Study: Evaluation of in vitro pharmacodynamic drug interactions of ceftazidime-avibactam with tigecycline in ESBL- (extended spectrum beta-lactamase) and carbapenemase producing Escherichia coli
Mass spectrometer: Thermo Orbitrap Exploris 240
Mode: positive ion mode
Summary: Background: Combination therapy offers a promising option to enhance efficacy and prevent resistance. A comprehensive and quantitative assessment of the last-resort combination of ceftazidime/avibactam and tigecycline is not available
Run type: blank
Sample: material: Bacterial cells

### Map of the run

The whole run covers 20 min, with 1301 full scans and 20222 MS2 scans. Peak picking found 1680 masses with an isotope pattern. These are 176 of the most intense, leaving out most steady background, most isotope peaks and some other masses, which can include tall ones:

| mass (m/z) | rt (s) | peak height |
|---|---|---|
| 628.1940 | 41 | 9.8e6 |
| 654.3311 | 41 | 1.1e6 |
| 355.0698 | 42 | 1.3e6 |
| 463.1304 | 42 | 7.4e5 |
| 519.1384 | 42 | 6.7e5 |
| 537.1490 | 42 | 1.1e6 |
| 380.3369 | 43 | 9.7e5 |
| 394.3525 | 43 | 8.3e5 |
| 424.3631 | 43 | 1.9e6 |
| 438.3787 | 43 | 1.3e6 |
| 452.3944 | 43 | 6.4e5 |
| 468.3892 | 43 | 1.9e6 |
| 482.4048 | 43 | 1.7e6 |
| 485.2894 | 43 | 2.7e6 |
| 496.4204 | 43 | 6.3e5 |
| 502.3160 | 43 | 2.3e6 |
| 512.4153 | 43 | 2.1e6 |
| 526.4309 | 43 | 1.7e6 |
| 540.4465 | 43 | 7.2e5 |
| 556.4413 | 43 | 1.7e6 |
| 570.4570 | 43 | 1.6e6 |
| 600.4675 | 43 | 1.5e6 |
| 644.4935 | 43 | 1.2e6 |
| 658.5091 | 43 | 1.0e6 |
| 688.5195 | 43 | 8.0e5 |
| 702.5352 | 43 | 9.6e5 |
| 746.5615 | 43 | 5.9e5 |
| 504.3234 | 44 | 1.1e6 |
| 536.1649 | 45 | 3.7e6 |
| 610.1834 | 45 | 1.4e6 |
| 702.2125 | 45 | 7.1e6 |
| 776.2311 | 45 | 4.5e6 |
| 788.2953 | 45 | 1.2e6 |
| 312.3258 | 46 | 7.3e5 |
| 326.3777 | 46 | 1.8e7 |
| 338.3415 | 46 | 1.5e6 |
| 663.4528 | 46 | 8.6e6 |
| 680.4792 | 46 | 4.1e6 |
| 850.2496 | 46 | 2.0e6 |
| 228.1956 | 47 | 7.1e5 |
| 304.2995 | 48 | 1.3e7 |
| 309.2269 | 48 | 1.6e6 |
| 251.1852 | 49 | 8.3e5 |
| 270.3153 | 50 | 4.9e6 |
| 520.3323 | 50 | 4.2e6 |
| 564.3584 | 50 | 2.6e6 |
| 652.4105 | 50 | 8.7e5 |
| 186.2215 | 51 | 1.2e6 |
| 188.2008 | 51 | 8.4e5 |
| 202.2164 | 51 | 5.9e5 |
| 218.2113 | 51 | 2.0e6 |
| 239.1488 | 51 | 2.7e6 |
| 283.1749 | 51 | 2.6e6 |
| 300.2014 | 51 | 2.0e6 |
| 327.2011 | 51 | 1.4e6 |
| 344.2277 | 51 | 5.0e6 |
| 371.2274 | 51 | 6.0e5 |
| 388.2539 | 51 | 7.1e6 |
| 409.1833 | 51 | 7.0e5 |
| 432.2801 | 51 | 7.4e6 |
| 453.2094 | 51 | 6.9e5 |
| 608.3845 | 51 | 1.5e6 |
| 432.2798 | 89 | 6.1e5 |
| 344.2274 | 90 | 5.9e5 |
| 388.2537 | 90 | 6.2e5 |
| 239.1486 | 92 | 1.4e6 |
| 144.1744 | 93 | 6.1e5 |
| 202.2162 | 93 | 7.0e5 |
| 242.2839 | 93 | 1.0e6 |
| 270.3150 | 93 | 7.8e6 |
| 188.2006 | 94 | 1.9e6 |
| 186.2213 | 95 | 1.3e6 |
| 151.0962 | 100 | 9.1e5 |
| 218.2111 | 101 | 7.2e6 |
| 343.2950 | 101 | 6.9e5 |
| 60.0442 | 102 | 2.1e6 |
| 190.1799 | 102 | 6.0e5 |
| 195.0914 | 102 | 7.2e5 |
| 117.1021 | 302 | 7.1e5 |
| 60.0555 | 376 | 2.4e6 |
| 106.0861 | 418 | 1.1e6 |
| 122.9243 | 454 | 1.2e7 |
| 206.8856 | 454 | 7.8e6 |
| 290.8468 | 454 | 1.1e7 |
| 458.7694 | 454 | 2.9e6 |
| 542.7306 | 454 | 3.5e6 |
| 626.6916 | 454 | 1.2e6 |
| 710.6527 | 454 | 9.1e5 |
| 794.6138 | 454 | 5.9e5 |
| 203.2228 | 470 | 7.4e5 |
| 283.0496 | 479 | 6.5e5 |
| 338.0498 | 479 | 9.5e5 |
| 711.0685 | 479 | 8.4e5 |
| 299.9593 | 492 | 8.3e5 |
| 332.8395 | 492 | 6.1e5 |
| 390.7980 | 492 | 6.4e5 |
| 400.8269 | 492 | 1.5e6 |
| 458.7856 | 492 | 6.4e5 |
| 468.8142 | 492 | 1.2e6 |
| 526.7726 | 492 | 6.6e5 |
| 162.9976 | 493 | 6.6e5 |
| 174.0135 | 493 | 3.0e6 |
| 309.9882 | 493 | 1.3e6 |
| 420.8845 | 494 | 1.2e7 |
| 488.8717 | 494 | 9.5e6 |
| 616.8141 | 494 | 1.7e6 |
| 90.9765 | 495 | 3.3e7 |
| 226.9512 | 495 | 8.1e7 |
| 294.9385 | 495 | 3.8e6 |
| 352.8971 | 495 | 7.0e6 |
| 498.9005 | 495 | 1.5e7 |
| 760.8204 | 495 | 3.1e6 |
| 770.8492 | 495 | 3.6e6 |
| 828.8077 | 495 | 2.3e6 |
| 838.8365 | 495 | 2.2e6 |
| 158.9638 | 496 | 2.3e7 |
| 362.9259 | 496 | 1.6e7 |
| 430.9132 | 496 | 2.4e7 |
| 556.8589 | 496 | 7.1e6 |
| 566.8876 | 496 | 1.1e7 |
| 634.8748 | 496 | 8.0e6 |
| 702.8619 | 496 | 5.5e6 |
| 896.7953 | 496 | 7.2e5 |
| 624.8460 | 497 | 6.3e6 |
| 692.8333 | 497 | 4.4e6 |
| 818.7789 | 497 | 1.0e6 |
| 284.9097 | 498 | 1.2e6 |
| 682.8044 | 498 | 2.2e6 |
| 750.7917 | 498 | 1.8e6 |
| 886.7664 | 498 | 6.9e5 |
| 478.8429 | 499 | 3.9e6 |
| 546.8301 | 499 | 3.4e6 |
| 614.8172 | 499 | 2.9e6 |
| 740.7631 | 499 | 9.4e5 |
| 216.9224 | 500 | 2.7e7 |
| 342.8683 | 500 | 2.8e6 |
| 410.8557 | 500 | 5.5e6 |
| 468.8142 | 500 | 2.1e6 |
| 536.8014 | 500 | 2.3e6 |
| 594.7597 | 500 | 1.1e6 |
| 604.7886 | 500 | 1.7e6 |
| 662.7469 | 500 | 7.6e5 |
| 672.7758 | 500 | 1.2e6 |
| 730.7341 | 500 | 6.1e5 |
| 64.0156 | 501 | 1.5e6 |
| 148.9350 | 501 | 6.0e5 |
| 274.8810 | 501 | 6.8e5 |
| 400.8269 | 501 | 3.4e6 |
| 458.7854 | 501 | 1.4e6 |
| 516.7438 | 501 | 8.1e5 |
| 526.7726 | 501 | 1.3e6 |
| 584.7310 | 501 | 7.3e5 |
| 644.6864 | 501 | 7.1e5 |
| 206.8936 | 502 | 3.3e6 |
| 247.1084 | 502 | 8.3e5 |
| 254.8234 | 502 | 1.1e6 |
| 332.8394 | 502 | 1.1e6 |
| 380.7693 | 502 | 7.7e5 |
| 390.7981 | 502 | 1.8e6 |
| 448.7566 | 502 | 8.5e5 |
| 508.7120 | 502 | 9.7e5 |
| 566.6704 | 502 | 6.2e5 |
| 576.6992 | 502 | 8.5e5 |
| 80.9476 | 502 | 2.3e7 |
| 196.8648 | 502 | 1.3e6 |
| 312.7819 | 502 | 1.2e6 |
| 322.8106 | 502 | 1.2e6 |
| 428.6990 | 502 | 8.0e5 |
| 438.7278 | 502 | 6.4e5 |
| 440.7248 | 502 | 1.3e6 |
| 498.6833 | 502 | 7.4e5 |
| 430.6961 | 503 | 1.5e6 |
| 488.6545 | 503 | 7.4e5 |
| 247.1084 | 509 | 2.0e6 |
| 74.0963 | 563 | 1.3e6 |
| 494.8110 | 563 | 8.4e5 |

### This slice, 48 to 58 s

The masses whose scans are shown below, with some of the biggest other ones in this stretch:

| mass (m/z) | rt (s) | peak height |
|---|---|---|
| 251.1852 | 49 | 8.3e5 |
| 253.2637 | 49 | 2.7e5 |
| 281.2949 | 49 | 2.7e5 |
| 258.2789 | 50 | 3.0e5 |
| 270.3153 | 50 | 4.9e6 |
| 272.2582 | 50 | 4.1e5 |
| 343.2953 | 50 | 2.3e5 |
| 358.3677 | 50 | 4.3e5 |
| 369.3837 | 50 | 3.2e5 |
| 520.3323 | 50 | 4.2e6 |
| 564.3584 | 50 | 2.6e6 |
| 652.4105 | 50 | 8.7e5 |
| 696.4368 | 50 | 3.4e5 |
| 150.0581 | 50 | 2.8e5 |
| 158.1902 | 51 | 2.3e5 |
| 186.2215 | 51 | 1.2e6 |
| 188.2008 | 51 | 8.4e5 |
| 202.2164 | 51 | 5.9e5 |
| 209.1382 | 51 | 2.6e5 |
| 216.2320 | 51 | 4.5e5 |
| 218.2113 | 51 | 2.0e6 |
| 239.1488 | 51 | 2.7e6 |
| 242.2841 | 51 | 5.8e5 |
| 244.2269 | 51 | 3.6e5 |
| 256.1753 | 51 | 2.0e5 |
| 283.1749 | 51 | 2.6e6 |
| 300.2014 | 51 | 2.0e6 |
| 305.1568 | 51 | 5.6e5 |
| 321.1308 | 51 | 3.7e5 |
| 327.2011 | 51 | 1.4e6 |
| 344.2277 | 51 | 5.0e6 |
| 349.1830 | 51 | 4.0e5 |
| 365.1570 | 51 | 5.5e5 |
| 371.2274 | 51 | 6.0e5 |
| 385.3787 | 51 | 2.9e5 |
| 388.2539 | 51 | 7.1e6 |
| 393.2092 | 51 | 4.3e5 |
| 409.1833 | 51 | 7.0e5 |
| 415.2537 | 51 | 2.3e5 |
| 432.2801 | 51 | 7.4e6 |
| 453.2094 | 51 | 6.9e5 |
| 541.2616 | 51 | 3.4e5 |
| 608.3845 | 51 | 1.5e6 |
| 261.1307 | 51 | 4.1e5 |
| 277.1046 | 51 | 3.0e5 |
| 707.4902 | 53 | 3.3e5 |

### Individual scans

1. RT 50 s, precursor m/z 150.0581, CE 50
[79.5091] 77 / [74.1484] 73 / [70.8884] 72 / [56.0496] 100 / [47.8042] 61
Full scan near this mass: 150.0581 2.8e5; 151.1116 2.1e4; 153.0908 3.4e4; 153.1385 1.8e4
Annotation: Composition C5H12NO2S+; not identified further. This scan alone may not settle the call. Some main peaks are unassigned, so the spectrum may be mixed.

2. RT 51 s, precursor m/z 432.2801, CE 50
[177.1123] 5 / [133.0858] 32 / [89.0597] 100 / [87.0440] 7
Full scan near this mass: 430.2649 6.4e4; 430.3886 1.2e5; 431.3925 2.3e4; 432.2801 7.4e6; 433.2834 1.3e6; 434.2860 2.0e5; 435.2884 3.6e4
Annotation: Likely Nonaethylene glycol, OCCOCCOCCOCCOCCOCCOCCOCCOCCO (C18H38O10, [M+NH4]+). Confidence 0.86. Likely class: Organooxygen compounds.
Peaks:
  177.1123: C8H17O4+ from *CCOCCOCCOCCO
  133.0858: C6H13O3+ from *CCOCCOCCO
  89.0597: C4H9O2+ from *CCOCCO
  87.0440: C4H7O2+
Possible structures for C18H38O10 [M+NH4]+ (probability):
  86% Nonaethylene glycol, OCCOCCOCCOCCOCCOCCOCCOCCOCCO
  14% none of these

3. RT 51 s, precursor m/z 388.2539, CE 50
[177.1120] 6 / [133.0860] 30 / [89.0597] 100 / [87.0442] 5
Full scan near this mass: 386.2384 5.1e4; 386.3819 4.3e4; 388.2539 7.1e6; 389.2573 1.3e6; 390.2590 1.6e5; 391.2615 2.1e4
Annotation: Best structure, with high confidence: Octaethylene glycol, OCCOCCOCCOCCOCCOCCOCCOCCO (C16H34O9, [M+NH4]+). Confidence 0.91.
Peaks:
  177.1120: C8H17O4+ from *CCOCCOCCOCCO
  133.0860: C6H13O3+ from *CCOCCOCCO
  89.0597: C4H9O2+ from *CCOCCO
  87.0442: C4H7O2+
Possible structures for C16H34O9 [M+NH4]+ (probability):
  91% Octaethylene glycol, OCCOCCOCCOCCOCCOCCOCCOCCO
  9% none of these

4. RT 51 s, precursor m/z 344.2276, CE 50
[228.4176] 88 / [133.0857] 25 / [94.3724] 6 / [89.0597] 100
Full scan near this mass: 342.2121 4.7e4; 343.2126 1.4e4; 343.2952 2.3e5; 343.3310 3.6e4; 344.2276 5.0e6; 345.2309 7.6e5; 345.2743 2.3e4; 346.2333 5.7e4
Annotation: Best structure, with high confidence: heptaethylene glycol, OCCOCCOCCOCCOCCOCCOCCO (C14H30O8, [M+NH4]+). Confidence 0.97.
Peaks:
  133.0857: C6H13O3+ from *CCOCCOCCO
  89.0597: C4H9O2+ from *CCOCCO
Possible structures for C14H30O8 [M+NH4]+ (probability):
  97% heptaethylene glycol, OCCOCCOCCOCCOCCOCCOCCO
  3% none of these

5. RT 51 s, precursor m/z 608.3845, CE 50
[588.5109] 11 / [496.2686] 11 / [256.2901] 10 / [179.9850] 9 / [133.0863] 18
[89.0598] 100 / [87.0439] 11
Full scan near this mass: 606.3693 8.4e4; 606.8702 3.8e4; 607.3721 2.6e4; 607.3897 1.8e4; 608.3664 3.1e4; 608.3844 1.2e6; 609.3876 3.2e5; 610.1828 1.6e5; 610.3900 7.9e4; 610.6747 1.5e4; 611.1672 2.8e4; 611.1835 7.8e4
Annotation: Best structure, with high confidence: HO-PEG13-OH, OCCOCCOCCOCCOCCOCCOCCOCCOCCOCCOCCOCCOCCO (C26H54O14, [M+NH4]+). Confidence 0.93. Likely class: Organooxygen compounds.
Peaks:
  133.0863: C6H13O3+ from *CCOCCOCCO
  89.0598: C4H9O2+ from *CCOCCO
  87.0439: C4H7O2+
Possible structures for C26H54O14 [M+NH4]+ (probability):
  93% HO-PEG13-OH, OCCOCCOCCOCCOCCOCCOCCOCCOCCOCCOCCOCCOCCO
  7% none of these

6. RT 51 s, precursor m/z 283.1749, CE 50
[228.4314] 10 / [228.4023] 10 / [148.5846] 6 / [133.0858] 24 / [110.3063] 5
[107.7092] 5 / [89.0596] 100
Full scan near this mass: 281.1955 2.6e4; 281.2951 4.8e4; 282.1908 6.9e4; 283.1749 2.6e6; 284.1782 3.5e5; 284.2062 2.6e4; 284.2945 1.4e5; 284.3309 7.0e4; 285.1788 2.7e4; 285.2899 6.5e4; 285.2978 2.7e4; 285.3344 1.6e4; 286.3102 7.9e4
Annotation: Best structure, with high confidence: Hexaethylene glycol, OCCOCCOCCOCCOCCOCCO (C12H26O7, [M+H]+). Confidence 0.94.
Peaks:
  133.0858: C6H13O3+ from *CCOCCOCCO
  89.0596: C4H9O2+ from *CCOCCO
Possible structures for C12H26O7 [M+H]+ (probability):
  94% Hexaethylene glycol, OCCOCCOCCOCCOCCOCCO
  6% none of these

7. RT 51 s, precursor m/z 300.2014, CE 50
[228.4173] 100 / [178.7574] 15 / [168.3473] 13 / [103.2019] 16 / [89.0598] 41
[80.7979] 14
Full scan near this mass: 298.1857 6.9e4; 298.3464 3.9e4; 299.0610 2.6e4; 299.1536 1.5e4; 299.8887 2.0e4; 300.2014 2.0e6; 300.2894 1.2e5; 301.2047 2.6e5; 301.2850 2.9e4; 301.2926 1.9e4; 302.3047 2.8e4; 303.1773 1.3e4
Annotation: Composition C12H30NO7+; not identified further. This ion alone may not settle the call. Some main peaks are unassigned, so the spectrum may be mixed.

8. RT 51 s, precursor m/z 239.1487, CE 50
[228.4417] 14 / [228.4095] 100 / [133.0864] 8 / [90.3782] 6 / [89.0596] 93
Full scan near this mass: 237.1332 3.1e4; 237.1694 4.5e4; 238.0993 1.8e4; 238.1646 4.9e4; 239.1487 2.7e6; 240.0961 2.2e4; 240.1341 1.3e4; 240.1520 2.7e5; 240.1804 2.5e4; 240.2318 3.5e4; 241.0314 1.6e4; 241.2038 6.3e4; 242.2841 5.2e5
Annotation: Composition C10H23O6+; not identified further. This scan alone may not settle the call. Some main peaks are unassigned, so the spectrum may be mixed.

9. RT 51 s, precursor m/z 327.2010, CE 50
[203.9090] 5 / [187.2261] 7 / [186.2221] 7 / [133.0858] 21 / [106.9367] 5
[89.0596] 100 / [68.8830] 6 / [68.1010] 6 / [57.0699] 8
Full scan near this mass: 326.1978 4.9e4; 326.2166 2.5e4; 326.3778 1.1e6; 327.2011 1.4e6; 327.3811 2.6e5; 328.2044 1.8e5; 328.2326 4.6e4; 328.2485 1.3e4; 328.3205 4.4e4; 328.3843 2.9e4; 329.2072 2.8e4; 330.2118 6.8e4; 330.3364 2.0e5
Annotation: Appears at about the same time as scan 4, and together they fit one molecule, C14H30O8, as [M+NH4]+ there and [M+H]+ here. [M+H]+ of C14H30O8; best candidate, uncertain: heptaethylene glycol, OCCOCCOCCOCCOCCOCCOCCO. Confidence 0.64.
Peaks:
  133.0858: C6H13O3+
  89.0596: C4H9O2+
  57.0699: C4H9+
Possible structures for C14H30O8 [M+H]+ (probability):
  64% heptaethylene glycol, OCCOCCOCCOCCOCCOCCOCCO
  36% none of these

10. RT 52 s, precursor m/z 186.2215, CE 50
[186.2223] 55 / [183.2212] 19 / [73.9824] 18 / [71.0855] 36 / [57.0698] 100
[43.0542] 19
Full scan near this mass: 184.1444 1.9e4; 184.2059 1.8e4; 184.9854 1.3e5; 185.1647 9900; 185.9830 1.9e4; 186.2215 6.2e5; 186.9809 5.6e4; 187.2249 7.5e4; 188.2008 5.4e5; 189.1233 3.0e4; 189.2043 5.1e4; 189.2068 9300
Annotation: Composition C12H28N+; not identified further. Possibly formed in the source. Confidence 1.00.
Peaks:
  186.2223: precursor
  71.0855: C5H11+
  57.0698: C4H9+
  43.0542: C3H7+

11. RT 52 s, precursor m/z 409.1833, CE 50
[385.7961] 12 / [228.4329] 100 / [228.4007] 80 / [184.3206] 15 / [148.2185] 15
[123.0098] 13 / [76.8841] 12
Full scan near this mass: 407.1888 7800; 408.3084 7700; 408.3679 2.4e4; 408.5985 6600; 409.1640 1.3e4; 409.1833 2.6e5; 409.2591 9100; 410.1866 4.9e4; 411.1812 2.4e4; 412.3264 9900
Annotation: Appears at about the same time as scan 3, and the two masses fit one molecule, C16H34O9, as [M+NH4]+ there and [M+K]+ here. That would make the ion C16H34KO9+.

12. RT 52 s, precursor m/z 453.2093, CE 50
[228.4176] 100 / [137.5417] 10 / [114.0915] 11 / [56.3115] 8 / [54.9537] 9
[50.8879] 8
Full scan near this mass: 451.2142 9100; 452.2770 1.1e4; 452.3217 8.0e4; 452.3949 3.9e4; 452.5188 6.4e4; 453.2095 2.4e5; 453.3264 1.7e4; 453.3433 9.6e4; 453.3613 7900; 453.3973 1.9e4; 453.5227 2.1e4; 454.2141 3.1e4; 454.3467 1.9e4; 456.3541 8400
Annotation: Elutes with scan 2, and the two masses fit one molecule, C18H38O10, as [M+NH4]+ there and [M+K]+ here. The ion is then C18H38KO10+.

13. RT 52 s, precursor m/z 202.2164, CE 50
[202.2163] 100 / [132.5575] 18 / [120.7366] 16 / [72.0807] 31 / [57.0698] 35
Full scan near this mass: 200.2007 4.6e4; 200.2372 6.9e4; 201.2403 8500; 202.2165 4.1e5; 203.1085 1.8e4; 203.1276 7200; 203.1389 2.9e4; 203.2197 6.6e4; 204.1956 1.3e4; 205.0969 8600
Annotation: Composition C12H28NO+; not identified further. This scan alone may not settle the call. Confidence 0.96.
Peaks:
  202.2163: precursor
  72.0807: C4H10N+
  57.0698: C4H9+

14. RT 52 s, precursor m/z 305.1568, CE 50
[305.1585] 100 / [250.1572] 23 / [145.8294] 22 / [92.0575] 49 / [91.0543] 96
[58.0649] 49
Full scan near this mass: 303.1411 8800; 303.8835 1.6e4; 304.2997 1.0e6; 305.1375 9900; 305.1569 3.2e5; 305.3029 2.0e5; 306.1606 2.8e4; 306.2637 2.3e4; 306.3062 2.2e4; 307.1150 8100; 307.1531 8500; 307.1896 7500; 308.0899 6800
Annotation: Comes out with scan 6, and the two masses fit one molecule, C12H26O7, as [M+H]+ there and [M+Na]+ here. So this ion is probably C12H26NaO7+.

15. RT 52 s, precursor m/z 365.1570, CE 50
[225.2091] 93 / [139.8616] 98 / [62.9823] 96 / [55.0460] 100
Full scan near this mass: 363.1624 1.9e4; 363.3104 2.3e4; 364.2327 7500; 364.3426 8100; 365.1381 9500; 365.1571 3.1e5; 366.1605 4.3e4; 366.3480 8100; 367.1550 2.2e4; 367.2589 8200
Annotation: Elutes with scan 4, and together they fit one molecule, C14H30O8, as [M+NH4]+ there and [M+K]+ here. That would make the ion C14H30KO8+.

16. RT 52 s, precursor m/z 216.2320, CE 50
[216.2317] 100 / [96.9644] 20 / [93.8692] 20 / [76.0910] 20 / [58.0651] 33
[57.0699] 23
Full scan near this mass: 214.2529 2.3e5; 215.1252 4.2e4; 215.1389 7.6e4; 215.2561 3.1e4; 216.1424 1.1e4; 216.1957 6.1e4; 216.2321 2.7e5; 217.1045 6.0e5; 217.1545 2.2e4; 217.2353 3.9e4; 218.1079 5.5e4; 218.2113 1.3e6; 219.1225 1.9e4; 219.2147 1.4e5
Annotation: Composition C13H30NO+; not identified further.

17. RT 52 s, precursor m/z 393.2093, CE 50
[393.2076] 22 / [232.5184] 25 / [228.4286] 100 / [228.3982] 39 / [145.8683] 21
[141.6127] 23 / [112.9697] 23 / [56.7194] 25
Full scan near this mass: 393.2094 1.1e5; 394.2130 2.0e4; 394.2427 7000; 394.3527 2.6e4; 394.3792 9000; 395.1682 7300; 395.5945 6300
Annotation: Comes out with scan 3, and together they fit one molecule, C16H34O9, as [M+NH4]+ there and [M+Na]+ here. The ion is then C16H34NaO9+.

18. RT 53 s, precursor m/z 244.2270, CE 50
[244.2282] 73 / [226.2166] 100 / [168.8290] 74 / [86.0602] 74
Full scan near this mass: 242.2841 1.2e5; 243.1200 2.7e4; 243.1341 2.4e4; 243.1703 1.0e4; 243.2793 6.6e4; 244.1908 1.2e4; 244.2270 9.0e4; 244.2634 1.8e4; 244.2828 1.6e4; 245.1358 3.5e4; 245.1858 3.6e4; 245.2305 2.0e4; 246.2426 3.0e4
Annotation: Composition C14H30NO2+; not identified further. Confidence 0.93.
Peaks:
  244.2282: precursor
  226.2166: C14H28NO+ (H2O lost)
  86.0602: C4H8NO+

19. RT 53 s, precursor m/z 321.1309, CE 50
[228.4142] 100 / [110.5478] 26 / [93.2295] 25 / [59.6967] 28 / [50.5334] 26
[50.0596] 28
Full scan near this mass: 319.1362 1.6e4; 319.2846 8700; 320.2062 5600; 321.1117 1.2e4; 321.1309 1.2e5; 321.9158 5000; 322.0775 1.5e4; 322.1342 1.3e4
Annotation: Appears at about the same time as scan 6, and the two masses fit one molecule, C12H26O7, as [M+H]+ there and [M+K]+ here. That would make the ion C12H26KO7+.

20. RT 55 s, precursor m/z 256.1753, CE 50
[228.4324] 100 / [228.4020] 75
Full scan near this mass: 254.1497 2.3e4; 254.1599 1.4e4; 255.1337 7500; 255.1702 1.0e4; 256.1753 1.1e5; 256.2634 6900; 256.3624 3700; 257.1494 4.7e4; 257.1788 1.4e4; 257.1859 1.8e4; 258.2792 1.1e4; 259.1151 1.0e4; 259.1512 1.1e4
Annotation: Composition C10H26NO6+; not identified further. This ion alone may not settle the call. Some main peaks are unassigned, so the spectrum may be mixed.

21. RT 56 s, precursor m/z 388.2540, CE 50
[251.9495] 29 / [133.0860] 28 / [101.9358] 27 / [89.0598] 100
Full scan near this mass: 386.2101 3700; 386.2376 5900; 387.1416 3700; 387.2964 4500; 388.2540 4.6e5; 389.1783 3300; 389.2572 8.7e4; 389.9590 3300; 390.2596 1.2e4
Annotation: [M+NH4]+ of C16H34O9; best candidate, uncertain: Octaethylene glycol, OCCOCCOCCOCCOCCOCCOCCOCCO. Confidence 0.65.
Peaks:
  133.0860: C6H13O3+
  89.0598: C4H9O2+
Possible structures for C16H34O9 [M+NH4]+ (probability):
  65% Octaethylene glycol, OCCOCCOCCOCCOCCOCCOCCOCCO
  35% none of these

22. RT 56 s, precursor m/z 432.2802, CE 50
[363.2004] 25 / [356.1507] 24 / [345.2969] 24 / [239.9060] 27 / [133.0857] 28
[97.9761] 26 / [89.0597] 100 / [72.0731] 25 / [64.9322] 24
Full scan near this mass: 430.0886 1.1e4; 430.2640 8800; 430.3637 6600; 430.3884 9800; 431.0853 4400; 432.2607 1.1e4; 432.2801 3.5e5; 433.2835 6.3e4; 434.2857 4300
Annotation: Composition C18H42NO10+; not identified further. This scan alone may not settle the call. Some main peaks are unassigned, so the spectrum may be mixed.

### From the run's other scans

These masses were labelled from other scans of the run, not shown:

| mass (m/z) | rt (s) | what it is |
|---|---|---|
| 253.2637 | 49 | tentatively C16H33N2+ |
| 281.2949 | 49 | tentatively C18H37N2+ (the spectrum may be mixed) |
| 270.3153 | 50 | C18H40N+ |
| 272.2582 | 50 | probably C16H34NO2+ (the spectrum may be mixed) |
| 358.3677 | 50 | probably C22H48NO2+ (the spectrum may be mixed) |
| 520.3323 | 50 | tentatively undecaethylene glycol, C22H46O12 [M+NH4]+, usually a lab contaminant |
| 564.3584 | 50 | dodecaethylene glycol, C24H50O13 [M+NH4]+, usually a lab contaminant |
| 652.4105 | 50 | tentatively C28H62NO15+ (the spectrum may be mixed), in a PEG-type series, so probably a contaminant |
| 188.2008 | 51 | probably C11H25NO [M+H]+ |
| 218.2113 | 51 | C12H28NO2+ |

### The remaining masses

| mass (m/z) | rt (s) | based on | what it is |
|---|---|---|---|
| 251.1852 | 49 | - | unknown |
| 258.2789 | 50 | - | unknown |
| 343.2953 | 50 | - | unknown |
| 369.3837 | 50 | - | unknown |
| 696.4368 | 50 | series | probably an ethoxylated polymer, one of a series with steps of C2H4O |
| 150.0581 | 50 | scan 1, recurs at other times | probably C5H12NO2S+ (the spectrum may be mixed) (perhaps background, or a peak's tail) |
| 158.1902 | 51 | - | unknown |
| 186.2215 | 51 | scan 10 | C12H28N+ |
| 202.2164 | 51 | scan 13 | probably C12H28NO+ |
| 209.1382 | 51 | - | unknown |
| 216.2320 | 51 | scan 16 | probably C13H30NO+ |
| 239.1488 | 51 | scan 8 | probably C10H23O6+ (the spectrum may be mixed), which with 261.1307 and 277.1046 fits [M+H]+ of C10H22O6, in a PEG-type series, so probably a contaminant |
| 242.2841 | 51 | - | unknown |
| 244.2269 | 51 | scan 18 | C14H30NO2+ |
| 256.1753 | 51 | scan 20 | probably C10H26NO6+ (the spectrum may be mixed), in a PEG-type series, so probably a contaminant |
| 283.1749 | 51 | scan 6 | Hexaethylene glycol, C12H26O7 [M+H]+, usually a lab contaminant |
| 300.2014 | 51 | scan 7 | probably C12H30NO7+ (the spectrum may be mixed), in a PEG-type series, so probably a contaminant |
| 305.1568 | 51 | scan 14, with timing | probably [M+Na]+ of the molecule that gives 283.1749 (Hexaethylene glycol), usually a lab contaminant |
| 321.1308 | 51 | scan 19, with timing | probably [M+K]+ of the molecule that gives 283.1749 (Hexaethylene glycol), usually a lab contaminant |
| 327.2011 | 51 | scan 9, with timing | probably [M+H]+ of the molecule that gives 344.2277 (heptaethylene glycol), usually a lab contaminant |
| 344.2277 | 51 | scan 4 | heptaethylene glycol, C14H30O8 [M+NH4]+, usually a lab contaminant |
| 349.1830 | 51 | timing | probably [M+Na]+ of the molecule that gives 344.2277 (heptaethylene glycol), usually a lab contaminant |
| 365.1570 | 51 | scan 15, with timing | probably [M+K]+ of the molecule that gives 344.2277 (heptaethylene glycol), usually a lab contaminant |
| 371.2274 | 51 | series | probably an ethoxylated polymer, one of a series with steps of C2H4O |
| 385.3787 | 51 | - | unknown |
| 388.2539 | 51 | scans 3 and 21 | Octaethylene glycol, C16H34O9 [M+NH4]+, usually a lab contaminant |
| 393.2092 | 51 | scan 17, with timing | probably [M+Na]+ of the molecule that gives 388.2539 (Octaethylene glycol), usually a lab contaminant |
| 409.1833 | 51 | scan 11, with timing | probably [M+K]+ of the molecule that gives 388.2539 (Octaethylene glycol), usually a lab contaminant |
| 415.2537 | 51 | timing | probably [M+H]+ of the molecule that gives 432.2801 (likely Nonaethylene glycol), usually a lab contaminant |
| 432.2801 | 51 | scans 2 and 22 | likely Nonaethylene glycol, C18H38O10 [M+NH4]+, usually a lab contaminant |
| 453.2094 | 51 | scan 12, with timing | probably [M+K]+ of the molecule that gives 432.2801 (likely Nonaethylene glycol), usually a lab contaminant |
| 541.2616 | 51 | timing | probably [M+K]+ of the molecule that gives 520.3323 (tentatively undecaethylene glycol), usually a lab contaminant |
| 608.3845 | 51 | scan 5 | HO-PEG13-OH, C26H54O14 [M+NH4]+, usually a lab contaminant |
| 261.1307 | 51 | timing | probably [M+Na]+ of the molecule that gives 239.1488 (C10H22O6), in a PEG-type series, so probably a contaminant |
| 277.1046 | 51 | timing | probably [M+K]+ of the molecule that gives 239.1488 (C10H22O6), in a PEG-type series, so probably a contaminant |
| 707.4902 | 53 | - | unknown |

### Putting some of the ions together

- At 50 s, 2 masses probably come from one molecule, tentatively undecaethylene glycol (C22H46O12), usually a lab contaminant: 520.3323 [M+NH4]+ and 541.2616 [M+K]+.
- At 51 s, 3 masses probably come from one molecule, likely Nonaethylene glycol (C18H38O10), usually a lab contaminant: 432.2801 [M+NH4]+, 415.2537 [M+H]+ and 453.2094 [M+K]+.
- At 51 s, 3 masses probably come from one molecule, Octaethylene glycol (C16H34O9), usually a lab contaminant: 388.2539 [M+NH4]+, 393.2092 [M+Na]+ and 409.1833 [M+K]+.
- At 51 s, 4 masses probably come from one molecule, heptaethylene glycol (C14H30O8), usually a lab contaminant: 344.2277 [M+NH4]+, 327.2011 [M+H]+, 349.1830 [M+Na]+ and 365.1570 [M+K]+.
- At 51 s, 3 masses probably come from one molecule, Hexaethylene glycol (C12H26O7), usually a lab contaminant: 283.1749 [M+H]+, 305.1568 [M+Na]+ and 321.1308 [M+K]+.
- At 51 s, 3 masses probably come from one molecule, C10H22O6, in a PEG-type series, so probably a contaminant: 239.1488 [M+H]+, 261.1307 [M+Na]+ and 277.1046 [M+K]+.